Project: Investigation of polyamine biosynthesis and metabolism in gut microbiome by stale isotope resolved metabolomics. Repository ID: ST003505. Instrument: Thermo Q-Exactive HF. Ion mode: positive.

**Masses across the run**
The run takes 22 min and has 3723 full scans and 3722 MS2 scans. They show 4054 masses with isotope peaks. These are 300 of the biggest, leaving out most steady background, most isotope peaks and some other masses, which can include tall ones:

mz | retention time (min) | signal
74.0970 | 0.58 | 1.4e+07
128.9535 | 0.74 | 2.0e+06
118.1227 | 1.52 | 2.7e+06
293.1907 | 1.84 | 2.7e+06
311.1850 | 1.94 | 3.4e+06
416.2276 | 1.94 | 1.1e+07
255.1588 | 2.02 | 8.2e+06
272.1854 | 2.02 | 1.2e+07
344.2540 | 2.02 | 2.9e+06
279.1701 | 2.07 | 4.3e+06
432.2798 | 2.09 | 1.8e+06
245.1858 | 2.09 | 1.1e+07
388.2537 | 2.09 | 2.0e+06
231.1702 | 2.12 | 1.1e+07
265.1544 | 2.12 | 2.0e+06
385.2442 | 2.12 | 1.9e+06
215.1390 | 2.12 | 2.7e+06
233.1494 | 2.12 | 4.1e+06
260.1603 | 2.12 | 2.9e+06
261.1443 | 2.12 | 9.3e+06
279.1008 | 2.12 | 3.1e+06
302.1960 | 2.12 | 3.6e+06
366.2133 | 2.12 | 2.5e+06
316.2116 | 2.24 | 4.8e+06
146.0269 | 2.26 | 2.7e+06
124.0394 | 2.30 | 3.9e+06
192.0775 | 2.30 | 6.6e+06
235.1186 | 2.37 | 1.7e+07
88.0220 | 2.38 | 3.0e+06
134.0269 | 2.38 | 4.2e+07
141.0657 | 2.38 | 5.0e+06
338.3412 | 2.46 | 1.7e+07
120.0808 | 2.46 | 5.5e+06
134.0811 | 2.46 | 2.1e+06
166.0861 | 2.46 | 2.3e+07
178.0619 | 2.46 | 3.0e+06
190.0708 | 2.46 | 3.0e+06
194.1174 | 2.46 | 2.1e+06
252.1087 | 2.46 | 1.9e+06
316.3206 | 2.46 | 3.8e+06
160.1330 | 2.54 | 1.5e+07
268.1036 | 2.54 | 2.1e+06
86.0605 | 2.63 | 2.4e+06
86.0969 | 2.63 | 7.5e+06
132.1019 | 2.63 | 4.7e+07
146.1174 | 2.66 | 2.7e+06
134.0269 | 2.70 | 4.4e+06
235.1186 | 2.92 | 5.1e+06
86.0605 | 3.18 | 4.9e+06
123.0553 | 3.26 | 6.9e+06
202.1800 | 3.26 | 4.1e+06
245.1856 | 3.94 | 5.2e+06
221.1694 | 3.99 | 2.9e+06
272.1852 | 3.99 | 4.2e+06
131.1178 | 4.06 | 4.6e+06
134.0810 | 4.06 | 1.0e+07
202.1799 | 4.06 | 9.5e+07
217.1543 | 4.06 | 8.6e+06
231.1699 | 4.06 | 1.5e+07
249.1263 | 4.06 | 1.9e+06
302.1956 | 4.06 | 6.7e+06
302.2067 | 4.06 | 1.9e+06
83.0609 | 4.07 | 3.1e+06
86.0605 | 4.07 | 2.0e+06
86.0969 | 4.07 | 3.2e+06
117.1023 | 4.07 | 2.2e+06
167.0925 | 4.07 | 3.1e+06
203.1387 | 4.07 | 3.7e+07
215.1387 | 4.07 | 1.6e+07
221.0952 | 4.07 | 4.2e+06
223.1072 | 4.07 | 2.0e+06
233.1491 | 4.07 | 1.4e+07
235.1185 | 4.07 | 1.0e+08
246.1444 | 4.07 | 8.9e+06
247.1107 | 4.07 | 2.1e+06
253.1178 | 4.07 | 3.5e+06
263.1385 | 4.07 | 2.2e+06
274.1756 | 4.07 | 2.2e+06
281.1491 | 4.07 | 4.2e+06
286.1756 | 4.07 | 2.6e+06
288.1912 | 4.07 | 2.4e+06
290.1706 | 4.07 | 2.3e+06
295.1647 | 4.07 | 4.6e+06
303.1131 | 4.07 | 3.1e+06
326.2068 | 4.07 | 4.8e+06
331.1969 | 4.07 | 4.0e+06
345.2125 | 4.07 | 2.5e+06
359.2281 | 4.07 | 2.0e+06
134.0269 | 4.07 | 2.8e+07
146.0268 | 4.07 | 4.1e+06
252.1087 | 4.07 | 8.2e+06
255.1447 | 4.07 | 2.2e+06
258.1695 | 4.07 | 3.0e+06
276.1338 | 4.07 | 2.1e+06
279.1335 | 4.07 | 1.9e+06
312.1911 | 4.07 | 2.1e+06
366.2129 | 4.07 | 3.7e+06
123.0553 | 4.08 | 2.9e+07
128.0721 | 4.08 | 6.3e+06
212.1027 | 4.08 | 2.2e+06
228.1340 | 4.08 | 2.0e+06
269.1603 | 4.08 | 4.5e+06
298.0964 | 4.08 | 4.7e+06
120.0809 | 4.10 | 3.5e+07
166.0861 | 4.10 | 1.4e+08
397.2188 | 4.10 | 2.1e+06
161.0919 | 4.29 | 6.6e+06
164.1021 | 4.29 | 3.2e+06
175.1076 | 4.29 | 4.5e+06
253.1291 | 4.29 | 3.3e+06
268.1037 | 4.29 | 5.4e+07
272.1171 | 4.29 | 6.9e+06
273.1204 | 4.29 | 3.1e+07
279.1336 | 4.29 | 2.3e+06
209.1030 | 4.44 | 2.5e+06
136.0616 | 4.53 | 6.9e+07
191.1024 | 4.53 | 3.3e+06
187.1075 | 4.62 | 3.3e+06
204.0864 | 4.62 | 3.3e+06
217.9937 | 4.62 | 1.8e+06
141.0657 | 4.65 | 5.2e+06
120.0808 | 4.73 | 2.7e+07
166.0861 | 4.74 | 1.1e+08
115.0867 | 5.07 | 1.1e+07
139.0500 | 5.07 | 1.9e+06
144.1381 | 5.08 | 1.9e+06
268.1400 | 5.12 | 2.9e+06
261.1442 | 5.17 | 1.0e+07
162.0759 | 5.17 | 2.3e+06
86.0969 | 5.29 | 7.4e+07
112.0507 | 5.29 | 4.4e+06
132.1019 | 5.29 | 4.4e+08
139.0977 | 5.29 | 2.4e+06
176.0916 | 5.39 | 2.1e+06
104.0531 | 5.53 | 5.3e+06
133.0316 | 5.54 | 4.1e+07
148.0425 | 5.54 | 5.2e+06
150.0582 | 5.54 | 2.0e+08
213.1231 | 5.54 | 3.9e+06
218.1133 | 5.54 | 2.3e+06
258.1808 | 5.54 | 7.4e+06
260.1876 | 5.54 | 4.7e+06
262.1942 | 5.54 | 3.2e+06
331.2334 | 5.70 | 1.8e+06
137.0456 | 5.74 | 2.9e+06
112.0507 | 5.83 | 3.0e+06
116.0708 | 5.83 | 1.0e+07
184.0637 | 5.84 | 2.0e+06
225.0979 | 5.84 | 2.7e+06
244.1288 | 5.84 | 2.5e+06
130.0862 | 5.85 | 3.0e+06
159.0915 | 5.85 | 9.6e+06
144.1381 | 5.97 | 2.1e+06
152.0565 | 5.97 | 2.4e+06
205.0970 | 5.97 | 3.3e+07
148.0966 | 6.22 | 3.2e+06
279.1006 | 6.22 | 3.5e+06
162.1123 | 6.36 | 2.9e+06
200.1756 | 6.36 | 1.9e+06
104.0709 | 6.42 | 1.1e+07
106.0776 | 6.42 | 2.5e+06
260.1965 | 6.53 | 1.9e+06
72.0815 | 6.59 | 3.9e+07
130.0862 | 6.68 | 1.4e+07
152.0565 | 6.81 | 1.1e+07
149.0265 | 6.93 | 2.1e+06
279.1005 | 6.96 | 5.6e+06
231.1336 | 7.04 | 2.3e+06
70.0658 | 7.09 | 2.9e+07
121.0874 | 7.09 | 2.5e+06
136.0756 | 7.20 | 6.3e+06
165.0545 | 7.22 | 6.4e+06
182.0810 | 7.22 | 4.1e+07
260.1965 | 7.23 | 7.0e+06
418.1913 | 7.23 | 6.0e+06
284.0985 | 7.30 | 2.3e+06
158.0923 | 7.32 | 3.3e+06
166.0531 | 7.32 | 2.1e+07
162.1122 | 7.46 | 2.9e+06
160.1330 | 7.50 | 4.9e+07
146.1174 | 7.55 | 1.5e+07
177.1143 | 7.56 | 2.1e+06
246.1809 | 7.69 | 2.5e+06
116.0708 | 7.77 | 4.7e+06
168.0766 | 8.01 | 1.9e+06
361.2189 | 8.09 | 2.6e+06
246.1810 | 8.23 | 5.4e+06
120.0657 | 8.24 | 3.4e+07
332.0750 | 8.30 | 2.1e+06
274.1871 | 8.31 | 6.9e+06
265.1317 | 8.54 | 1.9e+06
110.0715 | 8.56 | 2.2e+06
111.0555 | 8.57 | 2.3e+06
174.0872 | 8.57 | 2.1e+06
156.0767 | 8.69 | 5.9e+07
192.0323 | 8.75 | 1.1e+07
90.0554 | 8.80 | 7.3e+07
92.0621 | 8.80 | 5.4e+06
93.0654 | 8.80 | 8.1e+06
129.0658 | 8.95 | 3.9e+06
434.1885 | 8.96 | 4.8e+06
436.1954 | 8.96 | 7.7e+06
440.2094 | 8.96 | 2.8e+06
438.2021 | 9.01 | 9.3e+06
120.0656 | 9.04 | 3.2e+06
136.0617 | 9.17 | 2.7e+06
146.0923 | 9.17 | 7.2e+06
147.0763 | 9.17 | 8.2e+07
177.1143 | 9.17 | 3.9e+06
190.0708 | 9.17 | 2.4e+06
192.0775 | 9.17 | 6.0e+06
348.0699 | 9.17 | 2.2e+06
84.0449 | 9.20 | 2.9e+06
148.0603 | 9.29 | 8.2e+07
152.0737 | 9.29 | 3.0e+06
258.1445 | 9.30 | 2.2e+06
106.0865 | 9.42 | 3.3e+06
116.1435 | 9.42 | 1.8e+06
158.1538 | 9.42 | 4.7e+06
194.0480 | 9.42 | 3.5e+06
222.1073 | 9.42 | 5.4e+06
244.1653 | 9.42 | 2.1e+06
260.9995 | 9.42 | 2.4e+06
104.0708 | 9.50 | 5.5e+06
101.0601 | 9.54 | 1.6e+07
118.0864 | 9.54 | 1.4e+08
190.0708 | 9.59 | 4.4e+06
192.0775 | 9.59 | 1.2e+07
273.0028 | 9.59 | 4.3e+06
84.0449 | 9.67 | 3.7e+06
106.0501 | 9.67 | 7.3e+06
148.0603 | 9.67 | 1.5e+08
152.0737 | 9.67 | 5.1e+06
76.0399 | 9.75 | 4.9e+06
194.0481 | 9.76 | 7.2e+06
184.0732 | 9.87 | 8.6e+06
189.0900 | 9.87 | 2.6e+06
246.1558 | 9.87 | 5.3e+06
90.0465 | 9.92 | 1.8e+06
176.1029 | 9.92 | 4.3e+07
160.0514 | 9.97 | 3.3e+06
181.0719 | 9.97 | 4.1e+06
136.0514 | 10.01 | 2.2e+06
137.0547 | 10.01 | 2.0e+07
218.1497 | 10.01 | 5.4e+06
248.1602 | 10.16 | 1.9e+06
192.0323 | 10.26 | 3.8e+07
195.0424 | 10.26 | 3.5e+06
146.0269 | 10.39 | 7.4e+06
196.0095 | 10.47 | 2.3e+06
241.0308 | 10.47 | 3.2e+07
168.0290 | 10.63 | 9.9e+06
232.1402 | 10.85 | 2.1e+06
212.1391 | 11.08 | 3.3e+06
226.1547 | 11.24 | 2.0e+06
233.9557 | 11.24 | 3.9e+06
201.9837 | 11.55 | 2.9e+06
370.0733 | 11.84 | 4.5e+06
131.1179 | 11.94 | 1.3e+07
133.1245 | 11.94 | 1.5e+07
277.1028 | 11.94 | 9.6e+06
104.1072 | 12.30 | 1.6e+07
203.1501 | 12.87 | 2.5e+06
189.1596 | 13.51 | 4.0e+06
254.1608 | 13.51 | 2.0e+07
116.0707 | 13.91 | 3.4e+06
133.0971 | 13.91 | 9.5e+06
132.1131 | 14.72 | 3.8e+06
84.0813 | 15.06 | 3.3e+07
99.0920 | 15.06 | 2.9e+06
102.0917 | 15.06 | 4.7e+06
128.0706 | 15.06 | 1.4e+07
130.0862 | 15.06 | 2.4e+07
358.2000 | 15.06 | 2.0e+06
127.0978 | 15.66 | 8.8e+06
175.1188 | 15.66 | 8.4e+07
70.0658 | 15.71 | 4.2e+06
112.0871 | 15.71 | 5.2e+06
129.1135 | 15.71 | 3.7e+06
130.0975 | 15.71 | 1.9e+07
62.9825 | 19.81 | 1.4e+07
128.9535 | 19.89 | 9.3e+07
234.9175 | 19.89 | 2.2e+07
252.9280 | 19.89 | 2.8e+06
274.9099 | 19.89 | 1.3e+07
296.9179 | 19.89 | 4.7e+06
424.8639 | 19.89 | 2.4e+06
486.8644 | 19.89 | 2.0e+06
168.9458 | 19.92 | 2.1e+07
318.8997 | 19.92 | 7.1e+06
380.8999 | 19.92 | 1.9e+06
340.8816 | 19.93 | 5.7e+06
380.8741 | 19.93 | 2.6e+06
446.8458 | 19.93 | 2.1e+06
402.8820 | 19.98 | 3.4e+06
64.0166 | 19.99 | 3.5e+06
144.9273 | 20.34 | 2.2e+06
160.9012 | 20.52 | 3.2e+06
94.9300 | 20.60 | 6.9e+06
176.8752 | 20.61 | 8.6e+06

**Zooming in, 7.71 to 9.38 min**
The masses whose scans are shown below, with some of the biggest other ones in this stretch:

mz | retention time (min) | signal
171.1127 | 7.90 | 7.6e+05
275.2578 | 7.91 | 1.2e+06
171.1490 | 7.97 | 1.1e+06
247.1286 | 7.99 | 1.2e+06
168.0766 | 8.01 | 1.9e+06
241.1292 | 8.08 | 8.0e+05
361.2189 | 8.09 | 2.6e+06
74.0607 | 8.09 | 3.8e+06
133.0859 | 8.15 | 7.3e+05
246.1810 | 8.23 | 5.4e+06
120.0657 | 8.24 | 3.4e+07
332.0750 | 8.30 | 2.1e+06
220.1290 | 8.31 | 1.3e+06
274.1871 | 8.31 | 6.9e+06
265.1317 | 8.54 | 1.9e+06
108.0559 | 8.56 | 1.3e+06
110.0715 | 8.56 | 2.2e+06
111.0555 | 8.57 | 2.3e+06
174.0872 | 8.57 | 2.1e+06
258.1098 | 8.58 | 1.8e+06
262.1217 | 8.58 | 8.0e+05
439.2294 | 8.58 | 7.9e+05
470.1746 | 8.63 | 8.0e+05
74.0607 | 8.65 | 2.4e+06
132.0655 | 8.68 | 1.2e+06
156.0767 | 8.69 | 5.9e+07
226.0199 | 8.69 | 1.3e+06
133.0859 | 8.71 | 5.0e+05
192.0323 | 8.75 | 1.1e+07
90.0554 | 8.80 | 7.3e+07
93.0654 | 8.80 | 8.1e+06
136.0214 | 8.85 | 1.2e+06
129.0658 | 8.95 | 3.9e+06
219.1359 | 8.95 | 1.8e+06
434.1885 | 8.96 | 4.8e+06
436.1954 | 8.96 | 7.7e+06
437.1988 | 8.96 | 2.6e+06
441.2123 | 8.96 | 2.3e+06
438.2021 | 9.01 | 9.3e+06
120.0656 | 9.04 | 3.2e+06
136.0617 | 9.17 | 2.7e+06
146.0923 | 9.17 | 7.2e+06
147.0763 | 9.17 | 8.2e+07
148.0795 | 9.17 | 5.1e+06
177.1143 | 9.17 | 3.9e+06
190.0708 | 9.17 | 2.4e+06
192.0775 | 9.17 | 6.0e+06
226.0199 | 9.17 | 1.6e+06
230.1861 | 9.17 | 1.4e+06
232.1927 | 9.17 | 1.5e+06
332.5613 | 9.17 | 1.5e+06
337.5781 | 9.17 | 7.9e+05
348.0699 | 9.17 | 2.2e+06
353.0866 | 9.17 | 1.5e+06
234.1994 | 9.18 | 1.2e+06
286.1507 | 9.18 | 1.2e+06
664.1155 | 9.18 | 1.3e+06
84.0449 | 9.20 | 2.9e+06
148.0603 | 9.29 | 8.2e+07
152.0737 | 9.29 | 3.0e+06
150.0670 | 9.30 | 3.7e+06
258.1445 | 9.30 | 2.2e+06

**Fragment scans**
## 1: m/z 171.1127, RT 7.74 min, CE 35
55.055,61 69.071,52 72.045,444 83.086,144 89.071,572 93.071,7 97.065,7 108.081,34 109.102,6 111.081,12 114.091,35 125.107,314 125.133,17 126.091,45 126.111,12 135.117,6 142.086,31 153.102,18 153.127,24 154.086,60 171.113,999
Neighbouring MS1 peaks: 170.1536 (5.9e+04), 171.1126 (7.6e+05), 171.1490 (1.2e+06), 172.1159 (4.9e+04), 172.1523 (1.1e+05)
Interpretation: Composition C8H15N2O2+; not identified further. Estimated probability 0.99.
Peak assignments:
171.113 = C8H15N2O2+ (precursor)
154.086 = C8H12NO2+ (loss of NH3)
142.086 = C7H12NO2+ (loss of CH3N)
126.091 = C7H12NO+ (loss of CH3NO)
125.107 = C7H13N2+ (loss of CH2O2)
114.091 = C6H12NO+ (loss of C2H3NO)
108.081 = C7H10N+ (loss of CH5NO2)
89.071 = C3H9N2O+ (loss of C5H6O)
83.086 = C6H11+ (loss of C2H4N2O2)
72.045 = C3H6NO+ (loss of C5H9NO)
69.071 = C5H9+ (loss of C3H6N2O2)
55.055 = C4H7+ (loss of C4H8N2O2)

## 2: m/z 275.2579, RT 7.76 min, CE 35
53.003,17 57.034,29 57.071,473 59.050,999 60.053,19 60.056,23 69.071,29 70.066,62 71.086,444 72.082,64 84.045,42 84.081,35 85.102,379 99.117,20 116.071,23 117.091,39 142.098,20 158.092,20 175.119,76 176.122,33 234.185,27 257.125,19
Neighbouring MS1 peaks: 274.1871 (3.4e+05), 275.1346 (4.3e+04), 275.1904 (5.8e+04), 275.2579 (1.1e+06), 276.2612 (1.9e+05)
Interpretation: Likely formula C16H34O3 ([M+H]+, ion C16H35O3+). Estimated probability 0.97.
Peak assignments:
85.102 = C6H13+ (loss of C10H22O3)
71.086 = C5H11+
59.050 = C3H7O+
57.071 = C4H9+
Structure candidates for C16H34O3 [M+H]+, most likely first:
1-(1-decoxypropan-2-yloxy)propan-2-ol, CCCCCCCCCCOCC(C)OCC(C)O: 0.11
CC(C)CCCC(C)CCOCC(C)OCC(C)O (in silico): 0.08
other: 0.81

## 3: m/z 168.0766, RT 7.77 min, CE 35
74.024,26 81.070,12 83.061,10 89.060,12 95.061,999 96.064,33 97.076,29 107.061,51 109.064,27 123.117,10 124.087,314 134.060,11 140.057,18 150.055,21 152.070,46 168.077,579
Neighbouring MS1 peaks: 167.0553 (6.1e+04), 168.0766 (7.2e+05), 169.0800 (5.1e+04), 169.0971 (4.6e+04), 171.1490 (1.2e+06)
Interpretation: [M+H]+ of C7H9N3O2: Spinacine, O=C(O)C1Cc2[nH]cnc2CN1. Estimated probability 0.95.
Peak assignments:
168.077 = C7H10N3O2+ (precursor)
124.087 = C6H10N3+ (loss of CO2)
107.061 = C6H7N2+ (loss of CH3NO2)
95.061 = C5H7N2+ (loss of C2H3NO2)
Structure candidates for C7H9N3O2 [M+H]+, most likely first:
Spinacine, O=C(O)C1Cc2[nH]cnc2CN1: 0.95
other: 0.05

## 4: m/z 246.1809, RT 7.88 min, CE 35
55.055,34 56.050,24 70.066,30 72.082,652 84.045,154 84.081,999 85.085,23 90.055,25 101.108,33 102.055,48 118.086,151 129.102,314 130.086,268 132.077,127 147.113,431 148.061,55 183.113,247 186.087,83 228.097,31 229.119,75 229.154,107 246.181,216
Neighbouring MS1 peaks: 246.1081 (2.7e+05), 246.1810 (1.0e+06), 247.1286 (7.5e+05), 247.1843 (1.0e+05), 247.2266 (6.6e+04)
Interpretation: Likely formula C11H23N3O3 ([M+H]+, ion C11H24N3O3+). Estimated probability 0.91. Class: Carboxylic acids and derivatives.
Peak assignments:
246.181 = C11H24N3O3+ (precursor)
183.113 = C9H15N2O2+
147.113 = C6H15N2O2+ (loss of C5H9NO)
132.077 = C4H10N3O2+ (loss of C7H14O)
130.086 = C6H12NO2+ (loss of C5H12N2O)
129.102 = C6H13N2O+ (loss of C5H11NO2)
118.086 = C5H12NO2+ (loss of C6H12N2O)
102.055 = C4H8NO2+ (loss of C7H16N2O)
84.081 = C5H10N+ (loss of C6H14N2O3)
84.045 = C4H6NO+ (loss of C7H18N2O2)
72.082 = C4H10N+ (loss of C7H14N2O3)

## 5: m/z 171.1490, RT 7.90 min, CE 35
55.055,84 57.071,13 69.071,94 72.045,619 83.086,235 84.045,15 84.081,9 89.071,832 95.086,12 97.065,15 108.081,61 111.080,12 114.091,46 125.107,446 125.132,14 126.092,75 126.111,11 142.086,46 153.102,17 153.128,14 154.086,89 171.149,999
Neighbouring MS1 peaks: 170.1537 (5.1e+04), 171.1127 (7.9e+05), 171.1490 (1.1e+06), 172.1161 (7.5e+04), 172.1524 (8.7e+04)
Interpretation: Likely formula C9H18N2O ([M+H]+, ion C9H19N2O+). Estimated probability 0.96.
Peak assignments:
171.149 = C9H19N2O+ (precursor)
126.092 = C7H12NO+ (loss of C2H7N)
125.107 = C7H13N2+ (loss of C2H6O)
114.091 = C6H12NO+ (loss of C3H7N)
108.081 = C7H10N+
89.071 = C3H9N2O+ (loss of C6H10)
83.086 = C6H11+ (loss of C3H8N2O)
72.045 = C3H6NO+ (loss of C6H13N)
69.071 = C5H9+ (loss of C4H10N2O)
55.055 = C4H7+ (loss of C5H12N2O)
Structure candidates for C9H18N2O [M+H]+, most likely first:
3-Cyclohexyl-1,1-dimethylurea, CN(C)C(=O)NC1CCCCC1: 0.33
other: 0.67

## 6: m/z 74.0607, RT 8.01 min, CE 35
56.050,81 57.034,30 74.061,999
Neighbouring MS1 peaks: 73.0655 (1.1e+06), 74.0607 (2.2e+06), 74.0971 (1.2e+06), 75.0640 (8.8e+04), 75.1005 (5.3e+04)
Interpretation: Tentative composition C3H8NO+. Estimated probability 0.89.
Peak assignments:
74.061 = C3H8NO+ (precursor)
57.034 = C3H5O+ (loss of NH3)
56.050 = C3H6N+ (loss of H2O)
Structure candidates for C3H7NO [M+H]+, most likely first:
2-aminoprop-2-en-1-ol, C=C(N)CO: 0.15
N-Methylacetamide, CNC(C)=O: 0.11
Propanamide, CCC(N)=O: 0.09
3-aminoprop-2-en-1-ol, NC=CCO: 0.08
Aminoacetone, CC(=O)CN: 0.07
other: 0.50

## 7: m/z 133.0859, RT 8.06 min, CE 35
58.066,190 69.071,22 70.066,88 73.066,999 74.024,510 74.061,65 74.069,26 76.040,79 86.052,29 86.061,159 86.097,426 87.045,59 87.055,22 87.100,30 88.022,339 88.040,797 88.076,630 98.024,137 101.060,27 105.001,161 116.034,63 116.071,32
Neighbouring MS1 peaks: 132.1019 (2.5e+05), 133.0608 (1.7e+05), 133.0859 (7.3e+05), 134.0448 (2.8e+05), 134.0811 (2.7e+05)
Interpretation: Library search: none. No formula scored well. Mass differences fit C2H4O2 to 73.066. Fragments with one fitting formula: 88.076 C4H10NO+, 88.040 C3H6NO2+, 87.045 C4H7O2+, 86.061 C4H8NO+, 76.040 C2H6NO2+, 74.061 C3H8NO+, 74.024 C2H4NO2+, 73.066 C4H9O+.

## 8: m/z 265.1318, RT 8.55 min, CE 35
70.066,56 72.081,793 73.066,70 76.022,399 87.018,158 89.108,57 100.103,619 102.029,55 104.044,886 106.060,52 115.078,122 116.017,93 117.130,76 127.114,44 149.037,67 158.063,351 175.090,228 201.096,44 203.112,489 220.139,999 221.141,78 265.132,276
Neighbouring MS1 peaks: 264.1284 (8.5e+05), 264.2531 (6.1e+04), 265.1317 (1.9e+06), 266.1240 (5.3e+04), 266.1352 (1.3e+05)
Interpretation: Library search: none. No formula scored well. Fragments with one fitting formula: 89.108 C4H13N2+, 72.081 C4H10N+.

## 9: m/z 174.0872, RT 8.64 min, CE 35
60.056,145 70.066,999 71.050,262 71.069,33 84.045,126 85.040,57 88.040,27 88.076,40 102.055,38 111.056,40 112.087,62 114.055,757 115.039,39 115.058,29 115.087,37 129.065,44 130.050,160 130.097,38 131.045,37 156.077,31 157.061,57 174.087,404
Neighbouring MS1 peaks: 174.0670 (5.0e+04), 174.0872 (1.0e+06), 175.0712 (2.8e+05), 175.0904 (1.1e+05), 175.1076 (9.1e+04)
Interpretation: Tentatively 2-oxoarginine, N=C(N)NCCCC(=O)C(=O)O (C6H11N3O3, [M+H]+). Estimated probability 0.68. Class: Carboxylic acids and derivatives.
Peak assignments:
174.087 = C6H12N3O3+ (precursor)
157.061 = C6H9N2O3+ (loss of NH3)
130.050 = C5H8NO3+ (loss of CH4N2)
129.065 = C5H9N2O2+ (loss of CH3NO)
114.055 = C5H8NO2+ (loss of CH4N2O)
112.087 = C5H10N3+ (loss of CH2O3)
111.056 = C5H7N2O+ (loss of CH5NO2)
88.076 = C4H10NO+ (loss of C2H2N2O2)
85.040 = C3H5N2O+ (loss of C3H7NO2)
84.045 = C4H6NO+ (loss of C2H6N2O2)
71.050 = C4H7O+ (loss of C2H5N3O2)
70.066 = C4H8N+ (loss of C2H4N2O3)
Structure candidates for C6H11N3O3 [M+H]+, most likely first:
2-oxoarginine, N=C(N)NCCCC(=O)C(=O)O: 0.68
other: 0.32

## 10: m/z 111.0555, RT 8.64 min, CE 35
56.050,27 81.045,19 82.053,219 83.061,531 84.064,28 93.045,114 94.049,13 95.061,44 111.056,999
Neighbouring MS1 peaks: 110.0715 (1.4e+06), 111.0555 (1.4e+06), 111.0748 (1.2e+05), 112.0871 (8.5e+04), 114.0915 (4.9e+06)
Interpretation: Likely Imidazole-4-acetaldehyde, O=CCc1c[nH]cn1 (C5H6N2O, [M+H]+). Estimated probability 0.80. Class: Azoles.
Peak assignments:
111.056 = C5H7N2O+ (precursor)
93.045 = C5H5N2+ (loss of H2O)
83.061 = C4H7N2+ (loss of CO)
56.050 = C3H6N+ (loss of C2HNO)
Structure candidates for C5H6N2O [M+H]+, most likely first:
Imidazole-4-acetaldehyde, O=CCc1c[nH]cn1: 0.80
other: 0.20

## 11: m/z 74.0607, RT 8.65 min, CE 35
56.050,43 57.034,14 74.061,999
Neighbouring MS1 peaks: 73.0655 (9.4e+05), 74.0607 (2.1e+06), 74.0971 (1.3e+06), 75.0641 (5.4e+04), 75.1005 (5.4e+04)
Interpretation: Tentative composition C3H8NO+. Estimated probability 0.89.
Peak assignments:
74.061 = C3H8NO+ (precursor)
57.034 = C3H5O+ (loss of NH3)
56.050 = C3H6N+ (loss of H2O)
Structure candidates for C3H7NO [M+H]+, most likely first:
2-aminoprop-2-en-1-ol, C=C(N)CO: 0.15
N-Methylacetamide, CNC(C)=O: 0.11
Propanamide, CCC(N)=O: 0.09
3-aminoprop-2-en-1-ol, NC=CCO: 0.08
Aminoacetone, CC(=O)CN: 0.07
other: 0.50

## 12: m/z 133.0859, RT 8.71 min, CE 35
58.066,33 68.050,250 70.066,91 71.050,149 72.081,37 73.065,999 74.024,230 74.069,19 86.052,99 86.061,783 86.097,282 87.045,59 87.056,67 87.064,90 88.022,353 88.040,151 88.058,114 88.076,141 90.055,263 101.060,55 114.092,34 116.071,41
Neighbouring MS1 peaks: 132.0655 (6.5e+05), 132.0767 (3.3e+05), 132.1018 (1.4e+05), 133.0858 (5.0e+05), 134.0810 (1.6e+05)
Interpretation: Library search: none. No formula scored well. Mass differences fit C2H4O2 to 73.065. Fragments with one fitting formula: 101.060 C5H9O2+, 90.055 C3H8NO2+, 88.076 C4H10NO+, 88.040 C3H6NO2+, 87.056 C3H7N2O+, 87.045 C4H7O2+, 86.061 C4H8NO+, 74.024 C2H4NO2+, 73.065 C4H9O+.

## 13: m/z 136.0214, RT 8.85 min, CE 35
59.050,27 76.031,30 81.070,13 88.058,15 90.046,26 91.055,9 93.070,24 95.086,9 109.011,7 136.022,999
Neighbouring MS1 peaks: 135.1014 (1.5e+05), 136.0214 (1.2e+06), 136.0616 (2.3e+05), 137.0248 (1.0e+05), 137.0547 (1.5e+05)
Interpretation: Tentative composition C7H6NS+. This spectrum alone may not be enough to confirm it.

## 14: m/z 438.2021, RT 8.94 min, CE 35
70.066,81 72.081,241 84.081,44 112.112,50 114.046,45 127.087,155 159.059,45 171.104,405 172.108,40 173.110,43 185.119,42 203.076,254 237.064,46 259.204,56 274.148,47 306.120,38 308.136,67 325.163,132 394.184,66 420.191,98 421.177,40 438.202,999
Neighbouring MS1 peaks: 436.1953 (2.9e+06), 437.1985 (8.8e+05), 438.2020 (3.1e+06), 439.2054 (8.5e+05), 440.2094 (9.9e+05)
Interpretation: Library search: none. No formula scored well. Fragments with one fitting formula: 127.087 C6H11N2O+, 112.112 C7H14N+, 84.081 C5H10N+, 72.081 C4H10N+.

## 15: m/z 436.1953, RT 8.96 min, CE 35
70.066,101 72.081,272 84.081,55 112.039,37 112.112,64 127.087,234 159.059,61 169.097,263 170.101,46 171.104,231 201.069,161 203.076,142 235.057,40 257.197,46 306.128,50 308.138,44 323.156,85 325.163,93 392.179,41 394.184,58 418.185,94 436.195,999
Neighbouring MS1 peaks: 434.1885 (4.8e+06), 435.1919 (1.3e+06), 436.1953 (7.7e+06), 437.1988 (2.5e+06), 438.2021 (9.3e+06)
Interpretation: Tentative composition C17H32N5O4S2+. The selected precursor is its M+2 isotope peak. Estimated probability 0.69.

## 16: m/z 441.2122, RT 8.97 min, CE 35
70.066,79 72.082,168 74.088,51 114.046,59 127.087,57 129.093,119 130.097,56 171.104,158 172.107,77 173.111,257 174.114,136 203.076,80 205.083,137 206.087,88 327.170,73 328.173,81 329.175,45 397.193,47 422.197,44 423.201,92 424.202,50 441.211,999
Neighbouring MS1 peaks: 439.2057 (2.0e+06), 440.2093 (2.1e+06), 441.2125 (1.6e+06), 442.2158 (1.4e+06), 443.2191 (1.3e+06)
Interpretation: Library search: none. No formula scored well. Fragments with one fitting formula: 127.087 C6H11N2O+.

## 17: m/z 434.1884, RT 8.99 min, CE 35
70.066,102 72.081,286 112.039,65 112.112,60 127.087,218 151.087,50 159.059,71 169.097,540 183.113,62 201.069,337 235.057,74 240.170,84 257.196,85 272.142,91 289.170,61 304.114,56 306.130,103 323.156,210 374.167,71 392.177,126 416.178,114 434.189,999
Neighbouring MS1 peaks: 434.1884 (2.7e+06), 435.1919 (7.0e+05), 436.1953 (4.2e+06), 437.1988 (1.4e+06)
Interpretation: Likely formula C17H31N5O4S2 ([M+H]+, ion C17H32N5O4S2+). Estimated probability 0.87. Class: Carboxylic acids and derivatives.
Peak assignments:
434.189 = C17H32N5O4S2+ (precursor)
289.170 = C12H25N4O2S+ (loss of C5H7NO2S)
201.069 = C8H13N2O2S+
183.113 = C9H15N2O2+
169.097 = C8H13N2O2+
159.059 = C6H11N2OS+
151.087 = C8H11N2O+
127.087 = C6H11N2O+
112.112 = C7H14N+
112.039 = C5H6NO2+
72.081 = C4H10N+
70.066 = C4H8N+

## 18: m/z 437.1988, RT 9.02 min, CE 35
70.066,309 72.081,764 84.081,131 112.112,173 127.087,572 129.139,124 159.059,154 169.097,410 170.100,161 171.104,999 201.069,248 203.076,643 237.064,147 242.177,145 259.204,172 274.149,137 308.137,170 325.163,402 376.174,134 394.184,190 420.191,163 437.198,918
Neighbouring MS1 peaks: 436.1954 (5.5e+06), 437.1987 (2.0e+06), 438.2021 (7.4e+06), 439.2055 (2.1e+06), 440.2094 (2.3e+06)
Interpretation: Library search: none. No formula scored well. Fragments with one fitting formula: 129.139 C7H17N2+, 127.087 C6H11N2O+, 112.112 C7H14N+, 84.081 C5H10N+, 72.081 C4H10N+, 70.066 C4H8N+.

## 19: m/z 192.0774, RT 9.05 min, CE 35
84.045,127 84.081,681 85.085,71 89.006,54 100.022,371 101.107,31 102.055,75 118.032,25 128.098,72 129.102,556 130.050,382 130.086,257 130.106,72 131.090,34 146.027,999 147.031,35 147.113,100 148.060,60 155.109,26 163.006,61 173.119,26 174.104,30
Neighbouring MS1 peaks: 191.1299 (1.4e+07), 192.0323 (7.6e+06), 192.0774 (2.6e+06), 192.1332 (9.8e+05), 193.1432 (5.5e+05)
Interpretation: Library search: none. No formula scored well. Fragments with one fitting formula: 130.086 C6H12NO2+, 129.102 C6H13N2O+, 102.055 C4H8NO2+, 84.081 C5H10N+, 84.045 C4H6NO+. The spectrum may be mixed.

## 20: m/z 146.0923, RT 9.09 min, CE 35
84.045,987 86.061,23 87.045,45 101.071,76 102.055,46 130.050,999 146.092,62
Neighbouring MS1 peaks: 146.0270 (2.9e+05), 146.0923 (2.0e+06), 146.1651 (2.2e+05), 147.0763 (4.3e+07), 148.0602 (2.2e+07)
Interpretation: Likely formula C5H11N3O2 ([M+H]+, ion C5H12N3O2+). Some main peaks are unassigned, so the spectrum may be mixed.

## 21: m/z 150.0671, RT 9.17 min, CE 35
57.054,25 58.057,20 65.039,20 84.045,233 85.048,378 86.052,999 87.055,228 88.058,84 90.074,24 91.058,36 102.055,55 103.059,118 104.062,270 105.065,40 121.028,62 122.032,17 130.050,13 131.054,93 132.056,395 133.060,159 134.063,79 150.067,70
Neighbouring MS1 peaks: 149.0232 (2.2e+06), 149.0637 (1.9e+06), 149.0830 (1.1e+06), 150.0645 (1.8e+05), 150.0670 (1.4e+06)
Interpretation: Composition C5H10NO4+; not identified further. The selected precursor is its M+2 isotope peak.

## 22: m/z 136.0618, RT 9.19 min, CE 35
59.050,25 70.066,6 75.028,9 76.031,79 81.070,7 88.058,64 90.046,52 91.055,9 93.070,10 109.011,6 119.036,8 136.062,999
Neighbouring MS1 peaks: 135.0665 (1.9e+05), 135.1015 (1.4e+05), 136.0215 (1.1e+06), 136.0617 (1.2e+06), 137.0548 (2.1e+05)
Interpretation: Tentative composition C5H6N5+. This spectrum alone may not be enough to confirm it.

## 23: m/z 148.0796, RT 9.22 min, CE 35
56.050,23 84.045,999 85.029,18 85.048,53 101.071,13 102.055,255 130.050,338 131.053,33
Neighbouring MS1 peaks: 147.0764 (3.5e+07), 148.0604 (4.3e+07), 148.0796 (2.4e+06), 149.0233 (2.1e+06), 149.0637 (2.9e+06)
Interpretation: Likely Glutamine, NC(=O)CCC(N)C(=O)O (C5H10N2O3, [M+H]+). Estimated probability 0.85. Class: Carboxylic acids and derivatives. The selected precursor is its M+1 isotope peak. The spectrum may be mixed.

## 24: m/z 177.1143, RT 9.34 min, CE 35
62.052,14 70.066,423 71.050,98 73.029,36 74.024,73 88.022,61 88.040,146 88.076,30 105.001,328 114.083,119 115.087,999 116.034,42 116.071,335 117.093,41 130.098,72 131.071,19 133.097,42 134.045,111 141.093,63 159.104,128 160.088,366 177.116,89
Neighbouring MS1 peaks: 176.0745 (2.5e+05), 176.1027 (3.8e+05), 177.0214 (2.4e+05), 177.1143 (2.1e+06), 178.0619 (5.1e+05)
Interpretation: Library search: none. No formula scored well. Mass differences fit NH3 to 160.088, H2O to 159.104. Fragments with one fitting formula: 160.088 C9H10N3+.

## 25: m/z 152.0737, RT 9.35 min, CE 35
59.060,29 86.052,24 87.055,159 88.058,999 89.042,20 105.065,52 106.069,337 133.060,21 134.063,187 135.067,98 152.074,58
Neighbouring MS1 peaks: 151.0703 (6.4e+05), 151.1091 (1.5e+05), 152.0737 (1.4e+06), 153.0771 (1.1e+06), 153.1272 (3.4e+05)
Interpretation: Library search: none. No formula scored well. Mass differences fit H2O to 134.063, CH2O2 to 106.069, CH2O2 + H2O to 88.058.

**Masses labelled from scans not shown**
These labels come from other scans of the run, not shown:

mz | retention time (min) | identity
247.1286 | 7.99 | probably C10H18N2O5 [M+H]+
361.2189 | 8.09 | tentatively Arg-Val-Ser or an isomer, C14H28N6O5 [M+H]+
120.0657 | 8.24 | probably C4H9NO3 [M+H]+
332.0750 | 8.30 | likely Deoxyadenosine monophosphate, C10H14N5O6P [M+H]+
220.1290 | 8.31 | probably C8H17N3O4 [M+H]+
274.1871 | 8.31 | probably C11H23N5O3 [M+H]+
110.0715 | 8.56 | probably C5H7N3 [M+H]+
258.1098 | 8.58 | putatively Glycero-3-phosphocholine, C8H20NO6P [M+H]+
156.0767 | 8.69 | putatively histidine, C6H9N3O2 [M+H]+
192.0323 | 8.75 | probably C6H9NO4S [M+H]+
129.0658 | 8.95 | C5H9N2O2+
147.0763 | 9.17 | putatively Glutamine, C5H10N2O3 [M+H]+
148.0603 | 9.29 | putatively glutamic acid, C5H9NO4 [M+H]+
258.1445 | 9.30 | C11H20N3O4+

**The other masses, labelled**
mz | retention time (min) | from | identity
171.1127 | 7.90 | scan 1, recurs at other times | C8H15N2O2+ (perhaps background, or a peak's tail)
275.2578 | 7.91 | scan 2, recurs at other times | probably C16H34O3 [M+H]+ (perhaps background, or a peak's tail)
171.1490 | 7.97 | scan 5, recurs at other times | probably C9H18N2O [M+H]+ (perhaps background, or a peak's tail)
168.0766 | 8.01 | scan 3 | Spinacine, C7H9N3O2 [M+H]+
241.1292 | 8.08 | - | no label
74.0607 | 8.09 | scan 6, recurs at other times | tentatively C3H8NO+ (perhaps background, or a peak's tail)
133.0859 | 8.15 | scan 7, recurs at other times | no label (perhaps background, or a peak's tail)
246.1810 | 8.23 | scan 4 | probably C11H23N3O3 [M+H]+
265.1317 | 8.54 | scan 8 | no label
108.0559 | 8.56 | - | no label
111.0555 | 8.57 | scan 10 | likely Imidazole-4-acetaldehyde, C5H6N2O [M+H]+
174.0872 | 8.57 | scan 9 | tentatively 2-oxoarginine, C6H11N3O3 [M+H]+
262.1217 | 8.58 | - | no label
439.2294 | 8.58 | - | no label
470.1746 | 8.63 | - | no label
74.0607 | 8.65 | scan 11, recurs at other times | tentatively C3H8NO+ (perhaps background, or a peak's tail)
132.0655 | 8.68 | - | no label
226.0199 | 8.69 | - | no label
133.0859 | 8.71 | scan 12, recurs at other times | no label (perhaps background, or a peak's tail)
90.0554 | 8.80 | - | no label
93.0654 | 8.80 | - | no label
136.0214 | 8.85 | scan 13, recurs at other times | tentatively C7H6NS+ (perhaps background, or a peak's tail)
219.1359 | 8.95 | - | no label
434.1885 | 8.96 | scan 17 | probably C17H31N5O4S2 [M+H]+
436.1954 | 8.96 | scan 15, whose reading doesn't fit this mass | no label
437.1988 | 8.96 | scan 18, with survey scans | probably an isotope peak of 436.1954
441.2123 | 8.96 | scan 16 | no label
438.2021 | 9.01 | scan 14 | no label
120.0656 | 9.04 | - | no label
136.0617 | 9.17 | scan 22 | tentatively C5H6N5+
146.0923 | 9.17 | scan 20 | probably C5H11N3O2 [M+H]+ (the spectrum may be mixed)
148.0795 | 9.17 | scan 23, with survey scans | probably an isotope peak of 147.0763
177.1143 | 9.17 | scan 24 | no label
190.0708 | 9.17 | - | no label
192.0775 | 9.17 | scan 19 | no label
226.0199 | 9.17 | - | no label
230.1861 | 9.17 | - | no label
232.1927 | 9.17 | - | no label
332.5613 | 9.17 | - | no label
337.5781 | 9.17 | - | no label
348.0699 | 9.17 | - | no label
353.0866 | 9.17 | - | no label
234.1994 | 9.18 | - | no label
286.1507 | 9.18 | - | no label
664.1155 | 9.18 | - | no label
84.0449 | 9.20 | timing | probably an in-source fragment of the molecule that gives 146.0923 (C5H11N3O2)
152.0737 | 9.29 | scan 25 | no label
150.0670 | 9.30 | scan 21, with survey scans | probably an isotope peak of 148.0603

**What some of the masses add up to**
- At 9.17 min, 2 masses probably come from one molecule, C5H11N3O2: 146.0923 [M+H]+ and 84.0449 fragment.